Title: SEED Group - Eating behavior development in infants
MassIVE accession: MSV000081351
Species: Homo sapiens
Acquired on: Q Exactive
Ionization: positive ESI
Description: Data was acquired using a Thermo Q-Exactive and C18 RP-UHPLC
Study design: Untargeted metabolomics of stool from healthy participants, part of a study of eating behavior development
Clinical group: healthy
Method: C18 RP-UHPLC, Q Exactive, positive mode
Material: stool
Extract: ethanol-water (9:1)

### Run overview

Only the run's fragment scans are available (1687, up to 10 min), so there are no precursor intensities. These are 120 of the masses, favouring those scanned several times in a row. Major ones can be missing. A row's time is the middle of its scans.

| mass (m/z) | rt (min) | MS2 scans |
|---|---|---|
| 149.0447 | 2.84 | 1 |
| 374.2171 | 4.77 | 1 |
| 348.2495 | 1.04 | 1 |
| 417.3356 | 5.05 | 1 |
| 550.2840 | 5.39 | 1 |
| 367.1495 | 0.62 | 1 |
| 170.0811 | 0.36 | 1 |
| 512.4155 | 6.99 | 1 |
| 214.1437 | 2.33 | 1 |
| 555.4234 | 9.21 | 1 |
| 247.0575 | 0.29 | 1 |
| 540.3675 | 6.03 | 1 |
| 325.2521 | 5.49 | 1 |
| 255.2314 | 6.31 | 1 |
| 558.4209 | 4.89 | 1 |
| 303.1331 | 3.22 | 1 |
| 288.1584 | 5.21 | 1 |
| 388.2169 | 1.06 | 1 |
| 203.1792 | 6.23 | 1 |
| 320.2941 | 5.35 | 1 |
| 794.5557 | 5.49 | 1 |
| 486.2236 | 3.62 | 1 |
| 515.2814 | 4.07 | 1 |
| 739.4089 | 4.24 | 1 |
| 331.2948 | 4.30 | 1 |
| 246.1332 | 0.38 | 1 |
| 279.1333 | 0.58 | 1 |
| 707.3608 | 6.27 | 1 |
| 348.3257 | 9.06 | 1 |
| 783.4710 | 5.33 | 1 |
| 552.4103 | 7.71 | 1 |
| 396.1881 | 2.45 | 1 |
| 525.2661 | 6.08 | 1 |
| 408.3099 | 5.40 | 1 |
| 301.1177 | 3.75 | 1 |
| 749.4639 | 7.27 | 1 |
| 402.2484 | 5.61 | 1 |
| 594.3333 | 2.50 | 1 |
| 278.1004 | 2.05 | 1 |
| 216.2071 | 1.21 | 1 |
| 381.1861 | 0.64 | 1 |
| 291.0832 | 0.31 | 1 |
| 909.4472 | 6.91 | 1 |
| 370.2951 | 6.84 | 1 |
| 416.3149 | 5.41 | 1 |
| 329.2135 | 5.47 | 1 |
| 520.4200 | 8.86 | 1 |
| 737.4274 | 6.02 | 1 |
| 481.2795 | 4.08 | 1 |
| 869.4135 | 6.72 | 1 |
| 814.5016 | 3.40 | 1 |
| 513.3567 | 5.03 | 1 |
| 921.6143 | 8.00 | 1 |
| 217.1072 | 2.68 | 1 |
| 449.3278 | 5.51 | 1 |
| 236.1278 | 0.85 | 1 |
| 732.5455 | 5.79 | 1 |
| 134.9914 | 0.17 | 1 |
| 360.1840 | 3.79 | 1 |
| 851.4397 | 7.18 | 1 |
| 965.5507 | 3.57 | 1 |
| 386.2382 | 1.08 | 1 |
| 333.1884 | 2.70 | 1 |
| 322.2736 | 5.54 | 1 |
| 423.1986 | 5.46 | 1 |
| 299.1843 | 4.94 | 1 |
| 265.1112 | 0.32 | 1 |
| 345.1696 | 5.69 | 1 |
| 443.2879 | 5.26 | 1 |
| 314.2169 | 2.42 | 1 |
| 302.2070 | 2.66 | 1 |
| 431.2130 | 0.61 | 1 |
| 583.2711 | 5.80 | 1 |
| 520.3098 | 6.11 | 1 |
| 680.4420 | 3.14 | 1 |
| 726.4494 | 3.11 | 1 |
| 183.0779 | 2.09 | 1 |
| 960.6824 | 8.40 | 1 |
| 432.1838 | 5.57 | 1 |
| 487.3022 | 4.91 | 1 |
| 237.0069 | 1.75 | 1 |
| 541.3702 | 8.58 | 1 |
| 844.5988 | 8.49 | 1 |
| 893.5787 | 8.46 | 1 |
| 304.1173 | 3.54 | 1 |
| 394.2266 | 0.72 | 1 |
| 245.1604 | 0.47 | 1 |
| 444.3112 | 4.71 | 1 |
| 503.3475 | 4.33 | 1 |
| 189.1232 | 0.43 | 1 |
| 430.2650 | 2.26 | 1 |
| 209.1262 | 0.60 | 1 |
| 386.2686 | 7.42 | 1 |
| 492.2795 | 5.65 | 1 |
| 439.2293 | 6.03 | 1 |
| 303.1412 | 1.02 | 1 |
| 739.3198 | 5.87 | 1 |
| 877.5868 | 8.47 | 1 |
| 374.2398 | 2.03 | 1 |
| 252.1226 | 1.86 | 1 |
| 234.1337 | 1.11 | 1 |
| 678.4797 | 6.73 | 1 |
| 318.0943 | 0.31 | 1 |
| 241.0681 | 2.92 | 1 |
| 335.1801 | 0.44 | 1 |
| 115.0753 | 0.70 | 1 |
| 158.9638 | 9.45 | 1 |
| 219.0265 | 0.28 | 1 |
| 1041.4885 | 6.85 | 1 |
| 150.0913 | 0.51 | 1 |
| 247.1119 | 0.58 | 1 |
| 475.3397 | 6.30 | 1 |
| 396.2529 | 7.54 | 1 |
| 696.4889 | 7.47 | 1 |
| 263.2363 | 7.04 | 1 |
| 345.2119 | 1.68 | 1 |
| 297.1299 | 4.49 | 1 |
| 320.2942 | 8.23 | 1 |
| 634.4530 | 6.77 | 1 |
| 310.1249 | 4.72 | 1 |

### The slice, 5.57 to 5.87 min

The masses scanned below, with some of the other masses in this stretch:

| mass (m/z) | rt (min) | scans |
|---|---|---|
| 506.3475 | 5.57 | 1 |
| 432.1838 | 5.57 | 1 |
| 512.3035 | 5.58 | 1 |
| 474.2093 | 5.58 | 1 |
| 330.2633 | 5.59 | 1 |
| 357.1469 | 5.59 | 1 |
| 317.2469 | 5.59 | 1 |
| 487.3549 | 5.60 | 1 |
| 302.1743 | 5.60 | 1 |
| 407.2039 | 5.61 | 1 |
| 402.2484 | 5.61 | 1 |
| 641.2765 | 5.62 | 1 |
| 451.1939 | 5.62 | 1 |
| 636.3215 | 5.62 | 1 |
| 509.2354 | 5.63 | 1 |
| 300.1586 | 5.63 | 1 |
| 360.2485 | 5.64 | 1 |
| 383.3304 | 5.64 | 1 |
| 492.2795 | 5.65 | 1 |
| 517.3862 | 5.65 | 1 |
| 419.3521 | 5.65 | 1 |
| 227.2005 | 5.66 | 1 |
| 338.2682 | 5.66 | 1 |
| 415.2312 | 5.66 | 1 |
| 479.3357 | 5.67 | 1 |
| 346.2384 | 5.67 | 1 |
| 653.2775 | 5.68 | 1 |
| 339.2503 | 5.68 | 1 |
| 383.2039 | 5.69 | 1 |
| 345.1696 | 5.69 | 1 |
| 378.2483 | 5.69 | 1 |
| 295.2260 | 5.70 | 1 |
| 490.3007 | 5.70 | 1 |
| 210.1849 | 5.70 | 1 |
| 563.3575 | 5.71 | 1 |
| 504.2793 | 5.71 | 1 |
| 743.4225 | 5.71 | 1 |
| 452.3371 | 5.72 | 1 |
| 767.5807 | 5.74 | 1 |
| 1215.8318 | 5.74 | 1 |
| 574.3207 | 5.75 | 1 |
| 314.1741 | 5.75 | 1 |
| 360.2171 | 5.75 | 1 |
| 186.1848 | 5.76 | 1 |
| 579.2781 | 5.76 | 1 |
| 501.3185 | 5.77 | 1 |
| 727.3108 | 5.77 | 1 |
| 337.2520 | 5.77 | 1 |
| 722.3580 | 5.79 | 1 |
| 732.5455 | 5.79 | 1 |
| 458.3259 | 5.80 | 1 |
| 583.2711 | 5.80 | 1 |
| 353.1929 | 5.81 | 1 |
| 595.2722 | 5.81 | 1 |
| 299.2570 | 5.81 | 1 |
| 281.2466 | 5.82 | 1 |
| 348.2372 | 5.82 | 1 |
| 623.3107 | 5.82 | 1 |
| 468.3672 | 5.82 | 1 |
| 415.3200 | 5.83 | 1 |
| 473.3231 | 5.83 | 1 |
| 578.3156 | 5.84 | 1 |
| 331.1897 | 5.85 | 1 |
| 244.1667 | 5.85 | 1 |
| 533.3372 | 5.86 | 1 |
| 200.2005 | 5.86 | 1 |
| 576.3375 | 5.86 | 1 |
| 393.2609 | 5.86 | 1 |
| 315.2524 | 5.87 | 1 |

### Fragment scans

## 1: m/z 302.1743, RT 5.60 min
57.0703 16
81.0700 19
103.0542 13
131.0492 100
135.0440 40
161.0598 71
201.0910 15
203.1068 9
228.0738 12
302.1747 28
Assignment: Ion formula C18H24NO3+; adduct and structure open. May be an in-source fragment. (p = 1.00).
Peak formulas, by exact mass:
  57.0703 C4H9+
  81.0700 C6H9+
  103.0542 C8H7+ loss of C10H17NO3
  131.0492 C9H7O+ loss of C9H17NO2
  135.0440 C8H7O2+ loss of C10H17NO
  161.0598 C10H9O2+ loss of C8H15NO
  201.0910 C13H13O2+ loss of C5H11NO
  203.1068 C13H15O2+ loss of C5H9NO
  302.1747 C18H24NO3+ precursor

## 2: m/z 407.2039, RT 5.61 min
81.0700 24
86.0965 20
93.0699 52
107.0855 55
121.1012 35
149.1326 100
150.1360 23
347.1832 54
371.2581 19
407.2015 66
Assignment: Losses from the precursor: C2H4O2 to 347.1832. By mass alone: 149.1326 C11H17+, 121.1012 C9H13+, 107.0855 C8H11+, 93.0699 C7H9+, 86.0965 C5H12N+, 81.0700 C6H9+. Possible markers: 86.0965 (leucine or isoleucine immonium).

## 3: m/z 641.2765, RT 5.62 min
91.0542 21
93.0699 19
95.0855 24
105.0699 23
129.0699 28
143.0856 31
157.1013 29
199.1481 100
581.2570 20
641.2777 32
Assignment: Losses from the precursor: C2H4O2 to 581.2570. By mass alone: 157.1013 C12H13+, 143.0856 C11H11+, 129.0699 C10H9+, 105.0699 C8H9+, 95.0855 C7H11+, 93.0699 C7H9+, 91.0542 C7H7+. Possible markers: 91.0542 (benzyl or tropylium). Candidate ion formulas, none certain: C26H45N2O16+, score 0.32; C31H45O14+, score 0.16.

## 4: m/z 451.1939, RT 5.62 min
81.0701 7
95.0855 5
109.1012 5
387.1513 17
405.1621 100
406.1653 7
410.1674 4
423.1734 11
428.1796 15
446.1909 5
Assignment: By mass alone: 95.0855 C7H11+, 81.0701 C6H9+.

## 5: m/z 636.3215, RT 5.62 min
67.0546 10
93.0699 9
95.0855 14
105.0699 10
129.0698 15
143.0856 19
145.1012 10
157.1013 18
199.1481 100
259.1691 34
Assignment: Candidate ion formulas, none certain: C29H50NO14+, score 0.67. If right, neutral C29H46O14, [M+NH4]+. Under C29H50NO14+: fragment formulas: 259.1691 C17H23O2+, 199.1481 C15H19+, 157.1013 C12H13+, 145.1012 C11H13+, 143.0856 C11H11+, 129.0698 C10H9+, 105.0699 C8H9+, 95.0855 C7H11+, 93.0699 C7H9+, 67.0546 C5H7+.

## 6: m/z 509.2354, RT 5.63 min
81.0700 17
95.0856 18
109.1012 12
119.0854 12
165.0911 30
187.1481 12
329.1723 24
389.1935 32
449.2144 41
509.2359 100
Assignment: Ion C24H38NaO10+, likely [M+Na]+ of C24H38O10; structure open. (p = 0.89).
Peak formulas, by exact mass:
  81.0700 C6H9+
  95.0856 C7H11+
  109.1012 C8H13+
  119.0854 C9H11+
  165.0911 C10H13O2+
  187.1481 C14H19+
  329.1723 C18H26NaO4+ loss of C6H12O6
  389.1935 C20H30NaO6+ loss of C4H8O4
  449.2144 C22H34NaO8+ loss of C2H4O2
  509.2359 C24H38NaO10+ precursor

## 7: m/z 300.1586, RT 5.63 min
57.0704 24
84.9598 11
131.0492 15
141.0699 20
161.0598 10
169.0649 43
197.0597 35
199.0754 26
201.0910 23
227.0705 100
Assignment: Ion formula C18H22NO3+; adduct and structure open. (p = 1.00).
Peak formulas, by exact mass:
  57.0704 C4H9+
  131.0492 C9H7O+ loss of C9H15NO2
  141.0699 C11H9+ loss of C7H13NO3
  161.0598 C10H9O2+ loss of C8H13NO
  169.0649 C12H9O+ loss of C6H13NO2
  197.0597 C13H9O2+ loss of C5H13NO
  199.0754 C13H11O2+ loss of C5H11NO
  201.0910 C13H13O2+ loss of C5H9NO
  227.0705 C14H11O3+ loss of C4H11N

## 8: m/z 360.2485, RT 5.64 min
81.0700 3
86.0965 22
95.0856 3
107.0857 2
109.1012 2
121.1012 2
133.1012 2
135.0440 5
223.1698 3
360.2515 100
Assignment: A weak lead: NAE 18:3;O, C20H35NO3, [M+Na]+. This ion alone may not settle the call. (p = 0.60).
Peak formulas, by exact mass:
  81.0700 C6H9+
  86.0965 C5H12N+
  95.0856 C7H11+
  107.0857 C8H11+
  109.1012 C8H13+
  121.1012 C9H13+
  133.1012 C10H13+
  135.0440 C8H7O2+
  223.1698 C14H23O2+ loss of C6H12NNaO
  360.2515 C20H35NNaO3+ precursor

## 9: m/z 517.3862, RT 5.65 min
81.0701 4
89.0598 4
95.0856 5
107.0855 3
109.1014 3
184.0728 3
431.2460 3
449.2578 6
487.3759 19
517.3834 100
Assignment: Losses from the precursor: CH2O to 487.3759. By mass alone: 109.1014 C8H13+, 107.0855 C8H11+, 95.0856 C7H11+, 89.0598 C4H9O2+, 81.0701 C6H9+. Possible markers: 89.0598 (polyethylene glycol unit).

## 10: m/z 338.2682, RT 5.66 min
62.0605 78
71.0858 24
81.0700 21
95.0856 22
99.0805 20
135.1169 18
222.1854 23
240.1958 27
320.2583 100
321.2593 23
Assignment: Likely the lipid NAE 18:3;O (C20H35NO3, [M+H]+). (p = 0.80).
Peak formulas, by exact mass:
  62.0605 C2H8NO+
  71.0858 C5H11+
  81.0700 C6H9+
  95.0856 C7H11+
  99.0805 C6H11O+
  135.1169 C10H15+
  222.1854 C14H24NO+ loss of C6H12O2
  240.1958 C14H26NO2+ loss of C6H10O
  320.2583 C20H34NO2+ loss of H2O

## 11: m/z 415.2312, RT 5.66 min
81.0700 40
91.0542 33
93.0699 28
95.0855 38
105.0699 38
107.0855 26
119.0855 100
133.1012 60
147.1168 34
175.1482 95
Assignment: Ion C21H35O8+, likely [M+H]+ of C21H34O8; structure open. (p = 0.85).
Peak formulas, by exact mass:
  81.0700 C6H9+
  91.0542 C7H7+
  93.0699 C7H9+
  95.0855 C7H11+
  105.0699 C8H9+
  107.0855 C8H11+
  119.0855 C9H11+
  133.1012 C10H13+
  147.1168 C11H15+
  175.1482 C13H19+
Chance of each structure for C21H34O8 [M+H]+:
  CC(=O)OC(C)C=CC1=C(C)CC(OC2OC(CO)C(O)C(O)C2O)CC1(C)C (in silico), p=0.11
  not listed, p=0.89

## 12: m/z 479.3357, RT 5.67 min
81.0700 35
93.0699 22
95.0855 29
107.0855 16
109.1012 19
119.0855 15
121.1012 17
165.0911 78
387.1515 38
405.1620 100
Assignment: Ion C28H47O6+, likely [M+H]+ of C28H46O6; structure open. (p = 0.81).
Peak formulas, by exact mass:
  81.0700 C6H9+
  93.0699 C7H9+
  95.0855 C7H11+
  107.0855 C8H11+
  109.1012 C8H13+
  119.0855 C9H11+
  121.1012 C9H13+
  165.0911 C10H13O2+

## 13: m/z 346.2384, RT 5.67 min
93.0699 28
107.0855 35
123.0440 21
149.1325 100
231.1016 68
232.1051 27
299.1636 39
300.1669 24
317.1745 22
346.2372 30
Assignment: Ion formula probably C21H32NO3+. A better scan would help confirm this. (p = 0.81).
Peak formulas, by exact mass:
  93.0699 C7H9+
  107.0855 C8H11+
  123.0440 C7H7O2+
  149.1325 C11H17+ loss of C10H15NO3
  231.1016 C14H15O3+ loss of C7H17N
  346.2372 C21H32NO3+ precursor

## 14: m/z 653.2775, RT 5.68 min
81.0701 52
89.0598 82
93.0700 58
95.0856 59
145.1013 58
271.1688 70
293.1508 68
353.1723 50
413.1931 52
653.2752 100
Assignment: By mass alone: 145.1013 C11H13+, 95.0856 C7H11+, 93.0700 C7H9+, 89.0598 C4H9O2+, 81.0701 C6H9+. Possible markers: 89.0598 (polyethylene glycol unit). Candidate ion formulas, none certain: C25H50O17P+, score 0.20; C27H45N2O16+, score 0.11; C30H46NaO14+, score 0.08.

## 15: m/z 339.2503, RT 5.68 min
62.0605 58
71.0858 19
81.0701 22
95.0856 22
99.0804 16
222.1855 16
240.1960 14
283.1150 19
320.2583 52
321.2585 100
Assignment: By mass alone: 99.0804 C6H11O+, 95.0856 C7H11+, 81.0701 C6H9+, 71.0858 C5H11+, 62.0605 C2H8NO+.

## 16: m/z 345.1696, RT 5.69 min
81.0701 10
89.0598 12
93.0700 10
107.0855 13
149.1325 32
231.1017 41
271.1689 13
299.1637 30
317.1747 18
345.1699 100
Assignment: Formula only (level 4): ion C20H25O5+; adduct uncertain.
Peak formulas, by exact mass:
  81.0701 C6H9+
  93.0700 C7H9+
  107.0855 C8H11+
  149.1325 C11H17+ loss of C9H8O5
  231.1017 C14H15O3+ loss of C6H10O2
  271.1689 C18H23O2+ loss of C2H2O3
  299.1637 C19H23O3+ loss of CH2O2
  317.1747 C19H25O4+ loss of CO
  345.1699 C20H25O5+ precursor

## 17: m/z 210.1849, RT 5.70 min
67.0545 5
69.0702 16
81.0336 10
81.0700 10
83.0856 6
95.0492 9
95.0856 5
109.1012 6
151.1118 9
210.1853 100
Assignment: Ion formula probably C13H24NO+. (p = 0.77).
Peak formulas, by exact mass:
  67.0545 C5H7+ loss of C8H17NO
  69.0702 C5H9+ loss of C8H15NO
  81.0336 C5H5O+ loss of C8H19N
  81.0700 C6H9+ loss of C7H15NO
  83.0856 C6H11+ loss of C7H13NO
  95.0492 C6H7O+ loss of C7H17N
  95.0856 C7H11+ loss of C6H13NO
  109.1012 C8H13+ loss of C5H11NO
  151.1118 C10H15O+ loss of C3H9N
  210.1853 C13H24NO+ precursor

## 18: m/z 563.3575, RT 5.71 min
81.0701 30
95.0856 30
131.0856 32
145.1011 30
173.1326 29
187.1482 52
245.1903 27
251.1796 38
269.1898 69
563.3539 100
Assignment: Candidate ion formulas, none certain: C32H51O8+, score 0.85. Under C32H51O8+: fragment formulas: 269.1898 C19H25O+, 251.1796 C19H23+, 245.1903 C17H25O+, 187.1482 C14H19+, 173.1326 C13H17+, 145.1011 C11H13+, 131.0856 C10H11+, 95.0856 C7H11+, 81.0701 C6H9+.

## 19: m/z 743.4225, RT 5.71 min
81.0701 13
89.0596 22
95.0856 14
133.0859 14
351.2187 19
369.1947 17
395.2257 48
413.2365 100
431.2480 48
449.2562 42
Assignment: By mass alone: 133.0859 C6H13O3+, 95.0856 C7H11+, 89.0596 C4H9O2+, 81.0701 C6H9+. Possible markers: 89.0596 (polyethylene glycol unit).

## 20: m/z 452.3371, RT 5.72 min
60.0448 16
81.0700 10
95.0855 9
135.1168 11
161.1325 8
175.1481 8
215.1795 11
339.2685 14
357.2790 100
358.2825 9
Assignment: Ion C26H46NO5+, likely [M+NH4]+ of C26H42O5; structure open. (p = 0.93). Class: Steroids and steroid derivatives.
Peak formulas, by exact mass:
  81.0700 C6H9+
  95.0855 C7H11+
  135.1168 C10H15+
  161.1325 C12H17+
  175.1481 C13H19+
  215.1795 C16H23+
  339.2685 C24H35O+
  357.2790 C24H37O2+
Chance of each structure for C26H42O5 [M+NH4]+:
  CC(=O)OC1CC2CC(O)CCC2(C)C2CCC3(C)C(C(C)CCC(=O)O)CCC3C12, p=0.11
  CC(=O)OC1CCC2(C)C(CCC3C2CC(O)C2(C)C(C(C)CCC(=O)O)CCC32)C1, p=0.10
  CC(=O)OC1CCC2(C)C(C1)CC(O)C1C2CCC2(C)C(C(C)CCC(=O)O)CCC12, p=0.09
  CC(=O)OC1CC2C(CCC3CC(O)CCC32C)C2CCC(C(C)CCC(=O)O)C12C, p=0.05
  not listed, p=0.65

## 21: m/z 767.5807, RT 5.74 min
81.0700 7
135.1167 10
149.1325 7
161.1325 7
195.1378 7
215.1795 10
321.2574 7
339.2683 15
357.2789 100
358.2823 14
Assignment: Tentatively CC(CCC(=O)OC1CCC2(C)C(CCC3C2CC(O)C2(C)C(C(C)CCC(=O)O)CCC32)C1)C1CCC2C3CCC4CC(O)CCC4(C)C3CC(O)C12C or a related isomer (C48H78O7, [M+H]+). (p = 0.51).
Peak formulas, by exact mass:
  81.0700 C6H9+
  135.1167 C10H15+
  149.1325 C11H17+
  161.1325 C12H17+
  195.1378 C12H19O2+
  215.1795 C16H23+
  321.2574 C24H33+
  339.2683 C24H35O+
  357.2789 C24H37O2+

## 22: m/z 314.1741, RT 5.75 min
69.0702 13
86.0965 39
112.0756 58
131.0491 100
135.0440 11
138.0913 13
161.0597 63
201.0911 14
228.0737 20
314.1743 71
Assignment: Ion formula C19H24NO3+; adduct and structure open. (p = 1.00).
Peak formulas, by exact mass:
  69.0702 C5H9+
  86.0965 C5H12N+
  112.0756 C6H10NO+
  131.0491 C9H7O+ loss of C10H17NO2
  135.0440 C8H7O2+ loss of C11H17NO
  138.0913 C8H12NO+ loss of C11H12O2
  161.0597 C10H9O2+ loss of C9H15NO
  201.0911 C13H13O2+ loss of C6H11NO
  314.1743 C19H24NO3+ precursor

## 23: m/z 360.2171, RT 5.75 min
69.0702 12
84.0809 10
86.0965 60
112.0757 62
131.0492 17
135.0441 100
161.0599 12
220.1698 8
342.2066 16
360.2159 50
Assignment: Ion formula C21H30NO4+; adduct and structure open. (p = 1.00).
Peak formulas, by exact mass:
  69.0702 C5H9+
  84.0809 C5H10N+
  86.0965 C5H12N+
  112.0757 C6H10NO+
  131.0492 C9H7O+
  135.0441 C8H7O2+
  161.0599 C10H9O2+ loss of C11H21NO2
  220.1698 C14H22NO+ loss of C7H8O3
  342.2066 C21H28NO3+ loss of H2O
  360.2159 C21H30NO4+ precursor

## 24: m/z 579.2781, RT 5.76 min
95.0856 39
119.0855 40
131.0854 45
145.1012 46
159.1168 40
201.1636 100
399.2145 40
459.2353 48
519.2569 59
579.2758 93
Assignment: Ion formula probably C28H44NaO11+. (p = 0.59).
Peak formulas, by exact mass:
  95.0856 C7H11+
  119.0855 C9H11+
  131.0854 C10H11+
  145.1012 C11H13+
  159.1168 C12H15+
  201.1636 C15H21+
  399.2145 C22H32NaO5+ loss of C6H12O6
  519.2569 C26H40NaO9+ loss of C2H4O2
  579.2758 C28H44NaO11+ precursor

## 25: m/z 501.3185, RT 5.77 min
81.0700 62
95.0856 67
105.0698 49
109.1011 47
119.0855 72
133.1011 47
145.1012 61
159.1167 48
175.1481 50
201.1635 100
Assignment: Candidate ion formulas, none certain: C30H45O6+, score 0.72; C28H46NaO6+, score 0.12; C25H45N2O8+, score 0.11. Under C30H45O6+: peaks explained: 201.1635 C15H21+, 175.1481 C13H19+, 159.1167 C12H15+, 145.1012 C11H13+, 133.1011 C10H13+, 119.0855 C9H11+, 109.1011 C8H13+, 105.0698 C8H9+, 95.0856 C7H11+, 81.0700 C6H9+.

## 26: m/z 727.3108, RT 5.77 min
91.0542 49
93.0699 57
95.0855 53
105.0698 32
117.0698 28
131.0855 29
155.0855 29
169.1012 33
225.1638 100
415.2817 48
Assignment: Candidate ion formulas, none certain: C30H51N2O18+, score 0.58; C42H47O11+, score 0.38. Under C30H51N2O18+: fragment formulas: 415.2817 C21H39N2O6+, 225.1638 C17H21+, 169.1012 C13H13+, 155.0855 C12H11+, 131.0855 C10H11+, 117.0698 C9H9+, 105.0698 C8H9+, 95.0855 C7H11+, 93.0699 C7H9+, 91.0542 C7H7+.

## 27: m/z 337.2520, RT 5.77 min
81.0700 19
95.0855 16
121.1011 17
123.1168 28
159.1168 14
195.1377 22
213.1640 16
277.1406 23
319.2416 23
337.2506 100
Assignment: Losses from the precursor: H2O to 319.2416. By mass alone: 159.1168 C12H15+, 123.1168 C9H15+, 121.1011 C9H13+, 95.0855 C7H11+, 81.0700 C6H9+.

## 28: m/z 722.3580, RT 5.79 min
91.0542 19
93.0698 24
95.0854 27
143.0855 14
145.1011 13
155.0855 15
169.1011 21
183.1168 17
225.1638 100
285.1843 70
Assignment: Candidate ion formulas, none certain: C33H56NO16+, score 0.80. If right, neutral C33H52O16, [M+NH4]+. Under C33H56NO16+: assigned ions: 285.1843 C19H25O2+, 225.1638 C17H21+, 183.1168 C14H15+, 169.1011 C13H13+, 155.0855 C12H11+, 145.1011 C11H13+, 143.0855 C11H11+, 95.0854 C7H11+, 93.0698 C7H9+, 91.0542 C7H7+.

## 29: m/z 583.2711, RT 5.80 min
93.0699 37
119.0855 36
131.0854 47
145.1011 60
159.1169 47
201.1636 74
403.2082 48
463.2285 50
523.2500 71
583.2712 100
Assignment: Ion C27H44NaO12+, likely [M+Na]+ of C27H44O12; structure open. This ion alone may not settle the call. (p = 0.81).
Peak formulas, by exact mass:
  93.0699 C7H9+
  119.0855 C9H11+
  131.0854 C10H11+
  145.1011 C11H13+
  159.1169 C12H15+
  201.1636 C15H21+
  403.2082 C21H32NaO6+ loss of C6H12O6
  463.2285 C23H36NaO8+ loss of C4H8O4
  523.2500 C25H40NaO10+ loss of C2H4O2
  583.2712 C27H44NaO12+ precursor

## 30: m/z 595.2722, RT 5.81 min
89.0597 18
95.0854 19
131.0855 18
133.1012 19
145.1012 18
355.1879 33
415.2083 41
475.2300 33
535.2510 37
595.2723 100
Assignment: Losses from the precursor: C2H4O2 to 535.2510, C6H12O6 to 415.2083. By mass alone: 145.1012 C11H13+, 133.1012 C10H13+, 131.0855 C10H11+, 95.0854 C7H11+, 89.0597 C4H9O2+. Possible markers: 89.0597 (polyethylene glycol unit).

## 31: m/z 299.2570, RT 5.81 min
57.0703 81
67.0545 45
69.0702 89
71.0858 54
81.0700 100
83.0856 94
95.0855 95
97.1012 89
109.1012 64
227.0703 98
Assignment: Ion C18H35O3+, likely [M+H]+ of C18H34O3; structure open. (p = 0.81). Class: Fatty Acyls.
Peak formulas, by exact mass:
  57.0703 C4H9+
  67.0545 C5H7+
  69.0702 C5H9+
  71.0858 C5H11+
  81.0700 C6H9+
  83.0856 C6H11+
  95.0855 C7H11+
  97.1012 C7H13+
  109.1012 C8H13+ loss of C10H22O3

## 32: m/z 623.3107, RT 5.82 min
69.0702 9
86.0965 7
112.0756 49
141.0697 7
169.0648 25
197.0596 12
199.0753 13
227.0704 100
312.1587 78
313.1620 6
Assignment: Ion formula C38H43N2O6+; adduct and structure open. (p = 0.99). Class: Benzodioxoles.
Peak formulas, by exact mass:
  69.0702 C5H9+
  86.0965 C5H12N+
  112.0756 C6H10NO+
  141.0697 C11H9+
  169.0648 C12H9O+
  197.0596 C13H9O2+
  199.0753 C13H11O2+
  227.0704 C14H11O3+
  312.1587 C19H22NO3+

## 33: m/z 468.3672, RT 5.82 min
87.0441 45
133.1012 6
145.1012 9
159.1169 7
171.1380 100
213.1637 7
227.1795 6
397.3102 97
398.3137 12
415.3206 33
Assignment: [M+NH4]+ of C27H46O5; probably trihydroxycholestanoic acid, CC(CCCC(C)C1CCC2C3C(O)CC4CC(O)CCC4(C)C3CC(O)C12C)C(=O)O or a near isomer. (p = 0.78).
Peak formulas, by exact mass:
  87.0441 C4H7O2+
  133.1012 C10H13+
  145.1012 C11H13+
  159.1169 C12H15+
  171.1380 C10H19O2+
  213.1637 C16H21+
  227.1795 C17H23+
  397.3102 C27H41O2+
  415.3206 C27H43O3+ loss of 2 H2O + NH3
Chance of each structure for C27H46O5 [M+NH4]+:
  trihydroxycholestanoic acid, CC(CCCC(C)C1CCC2C3C(O)CC4CC(O)CCC4(C)C3CC(O)C12C)C(=O)O, p=0.11
  CCCC1C(O)C2C(CC(O)C3(C)C(C(C)CCC(=O)O)CCC23)C2(C)CCC(O)CC12, p=0.04
  CCC1C(O)C2C(CC(O)C3(C)C(C(C)CC(C)C(=O)O)CCC23)C2(C)CCC(O)CC12, p=0.03
  not listed, p=0.82

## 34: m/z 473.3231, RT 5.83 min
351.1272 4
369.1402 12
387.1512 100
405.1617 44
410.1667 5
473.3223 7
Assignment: Elutes with scan 33, and the two masses fit one molecule, C27H46O5, as [M+NH4]+ there and [M+Na]+ here. So this ion is probably C27H46NaO5+.

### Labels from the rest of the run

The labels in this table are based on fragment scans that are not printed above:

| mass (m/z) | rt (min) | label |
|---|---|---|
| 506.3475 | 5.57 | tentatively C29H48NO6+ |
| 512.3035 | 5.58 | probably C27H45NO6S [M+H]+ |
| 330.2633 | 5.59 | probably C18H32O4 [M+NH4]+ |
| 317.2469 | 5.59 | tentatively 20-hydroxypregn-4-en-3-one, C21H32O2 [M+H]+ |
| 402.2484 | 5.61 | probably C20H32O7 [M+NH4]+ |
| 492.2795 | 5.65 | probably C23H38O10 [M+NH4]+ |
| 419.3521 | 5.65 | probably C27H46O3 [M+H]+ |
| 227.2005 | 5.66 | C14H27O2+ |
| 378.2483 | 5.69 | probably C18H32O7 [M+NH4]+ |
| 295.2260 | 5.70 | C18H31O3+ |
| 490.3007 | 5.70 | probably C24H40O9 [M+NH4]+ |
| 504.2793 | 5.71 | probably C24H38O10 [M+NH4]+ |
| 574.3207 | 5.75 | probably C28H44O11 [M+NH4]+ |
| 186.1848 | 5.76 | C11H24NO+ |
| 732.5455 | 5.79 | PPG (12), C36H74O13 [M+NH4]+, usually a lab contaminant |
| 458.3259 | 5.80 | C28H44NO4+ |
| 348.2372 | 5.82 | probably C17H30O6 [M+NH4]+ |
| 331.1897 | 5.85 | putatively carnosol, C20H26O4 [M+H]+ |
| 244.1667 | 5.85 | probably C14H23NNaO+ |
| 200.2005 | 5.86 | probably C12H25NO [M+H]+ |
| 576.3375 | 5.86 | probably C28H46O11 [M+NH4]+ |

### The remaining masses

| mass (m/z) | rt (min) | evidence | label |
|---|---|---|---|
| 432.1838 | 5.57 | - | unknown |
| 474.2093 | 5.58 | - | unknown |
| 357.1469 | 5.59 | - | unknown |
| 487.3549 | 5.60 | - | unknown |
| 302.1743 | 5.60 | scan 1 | C18H24NO3+ |
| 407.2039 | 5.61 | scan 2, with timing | probably [M+Na]+ of the molecule that gives 402.2484 (C20H32O7) |
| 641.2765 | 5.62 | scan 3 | unknown |
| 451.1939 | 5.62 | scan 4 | unknown |
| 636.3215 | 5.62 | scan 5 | unknown |
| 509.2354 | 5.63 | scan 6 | probably C24H38O10 [M+Na]+ |
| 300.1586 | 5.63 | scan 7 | C18H22NO3+ |
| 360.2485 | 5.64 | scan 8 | tentatively NAE 18:3;O, C20H35NO3 [M+Na]+ |
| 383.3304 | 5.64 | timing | probably [M+H-2H2O]+ of the molecule that gives 419.3521 (C27H46O3) |
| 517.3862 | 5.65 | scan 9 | unknown |
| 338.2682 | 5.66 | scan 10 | likely NAE 18:3;O, C20H35NO3 [M+H]+ |
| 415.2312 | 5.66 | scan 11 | probably C21H34O8 [M+H]+ |
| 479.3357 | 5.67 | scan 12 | probably C28H46O6 [M+H]+ |
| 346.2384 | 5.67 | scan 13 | tentatively C21H32NO3+ |
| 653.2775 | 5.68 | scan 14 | unknown |
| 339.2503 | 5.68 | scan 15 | unknown |
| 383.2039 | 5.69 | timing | probably [M+Na]+ of the molecule that gives 378.2483 (C18H32O7) |
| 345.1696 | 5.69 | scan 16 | C20H25O5+ |
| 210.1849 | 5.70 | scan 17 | tentatively C13H24NO+ |
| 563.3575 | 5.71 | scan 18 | unknown |
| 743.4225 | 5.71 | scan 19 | unknown |
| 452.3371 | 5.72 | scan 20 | probably C26H42O5 [M+NH4]+ |
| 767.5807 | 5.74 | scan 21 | tentatively CC(CCC(=O)OC1CCC2(C)C(CCC3C2CC(O)C2(C)C(C(C)CCC(=O)O)CCC32)C1)C1CCC2C3CCC4CC(O)CCC4(C)C3CC(O)C12C or an isomer, C48H78O7 [M+H]+ |
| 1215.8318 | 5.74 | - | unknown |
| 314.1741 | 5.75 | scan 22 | C19H24NO3+ |
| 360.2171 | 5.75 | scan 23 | C21H30NO4+ |
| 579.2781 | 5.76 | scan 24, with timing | probably [M+Na]+ of the molecule that gives 574.3207 (C28H44O11) |
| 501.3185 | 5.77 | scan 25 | unknown |
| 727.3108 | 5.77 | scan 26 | unknown |
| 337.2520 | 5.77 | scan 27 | unknown |
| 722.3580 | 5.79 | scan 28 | unknown |
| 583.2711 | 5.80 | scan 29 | probably C27H44O12 [M+Na]+ |
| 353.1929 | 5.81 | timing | probably [M+Na]+ of the molecule that gives 348.2372 (C17H30O6) |
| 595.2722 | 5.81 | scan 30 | unknown |
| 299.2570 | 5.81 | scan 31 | probably C18H34O3 [M+H]+ |
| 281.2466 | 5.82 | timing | probably [M+H-H2O]+ of the molecule that gives 299.2570 (C18H34O3) |
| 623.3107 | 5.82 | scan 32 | C38H43N2O6+ |
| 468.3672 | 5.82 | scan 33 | likely trihydroxycholestanoic acid or an isomer, C27H46O5 [M+NH4]+ |
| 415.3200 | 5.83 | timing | probably [M+H-2H2O]+ of the molecule that gives 468.3672 (likely trihydroxycholestanoic acid or an isomer) |
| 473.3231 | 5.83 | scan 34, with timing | probably [M+Na]+ of the molecule that gives 468.3672 (likely trihydroxycholestanoic acid or an isomer) |
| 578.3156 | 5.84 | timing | probably [M+NH4]+ of the molecule that gives 583.2711 (C27H44O12) |
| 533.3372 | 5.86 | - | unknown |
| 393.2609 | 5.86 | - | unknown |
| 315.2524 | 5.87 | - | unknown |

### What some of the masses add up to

- At 5.61 min, 2 masses probably come from one molecule, C20H32O7: 402.2484 [M+NH4]+ and 407.2039 [M+Na]+.
- At 5.65 min, 2 masses probably come from one molecule, C27H46O3: 419.3521 [M+H]+ and 383.3304 [M+H-2H2O]+.
- At 5.69 min, 2 masses probably come from one molecule, C18H32O7: 378.2483 [M+NH4]+ and 383.2039 [M+Na]+.
- At 5.75 min, 2 masses probably come from one molecule, C28H44O11: 574.3207 [M+NH4]+ and 579.2781 [M+Na]+.
- At 5.80 min, 2 masses probably come from one molecule, C27H44O12: 583.2711 [M+Na]+ and 578.3156 [M+NH4]+.
- At 5.81 min, 2 masses probably come from one molecule, C18H34O3: 299.2570 [M+H]+ and 281.2466 [M+H-H2O]+.
- At 5.82 min, 2 masses probably come from one molecule, C17H30O6: 348.2372 [M+NH4]+ and 353.1929 [M+Na]+.
- At 5.82 min, 3 masses probably come from one molecule, likely trihydroxycholestanoic acid or an isomer (C27H46O5): 468.3672 [M+NH4]+, 473.3231 [M+Na]+ and 415.3200 [M+H-2H2O]+.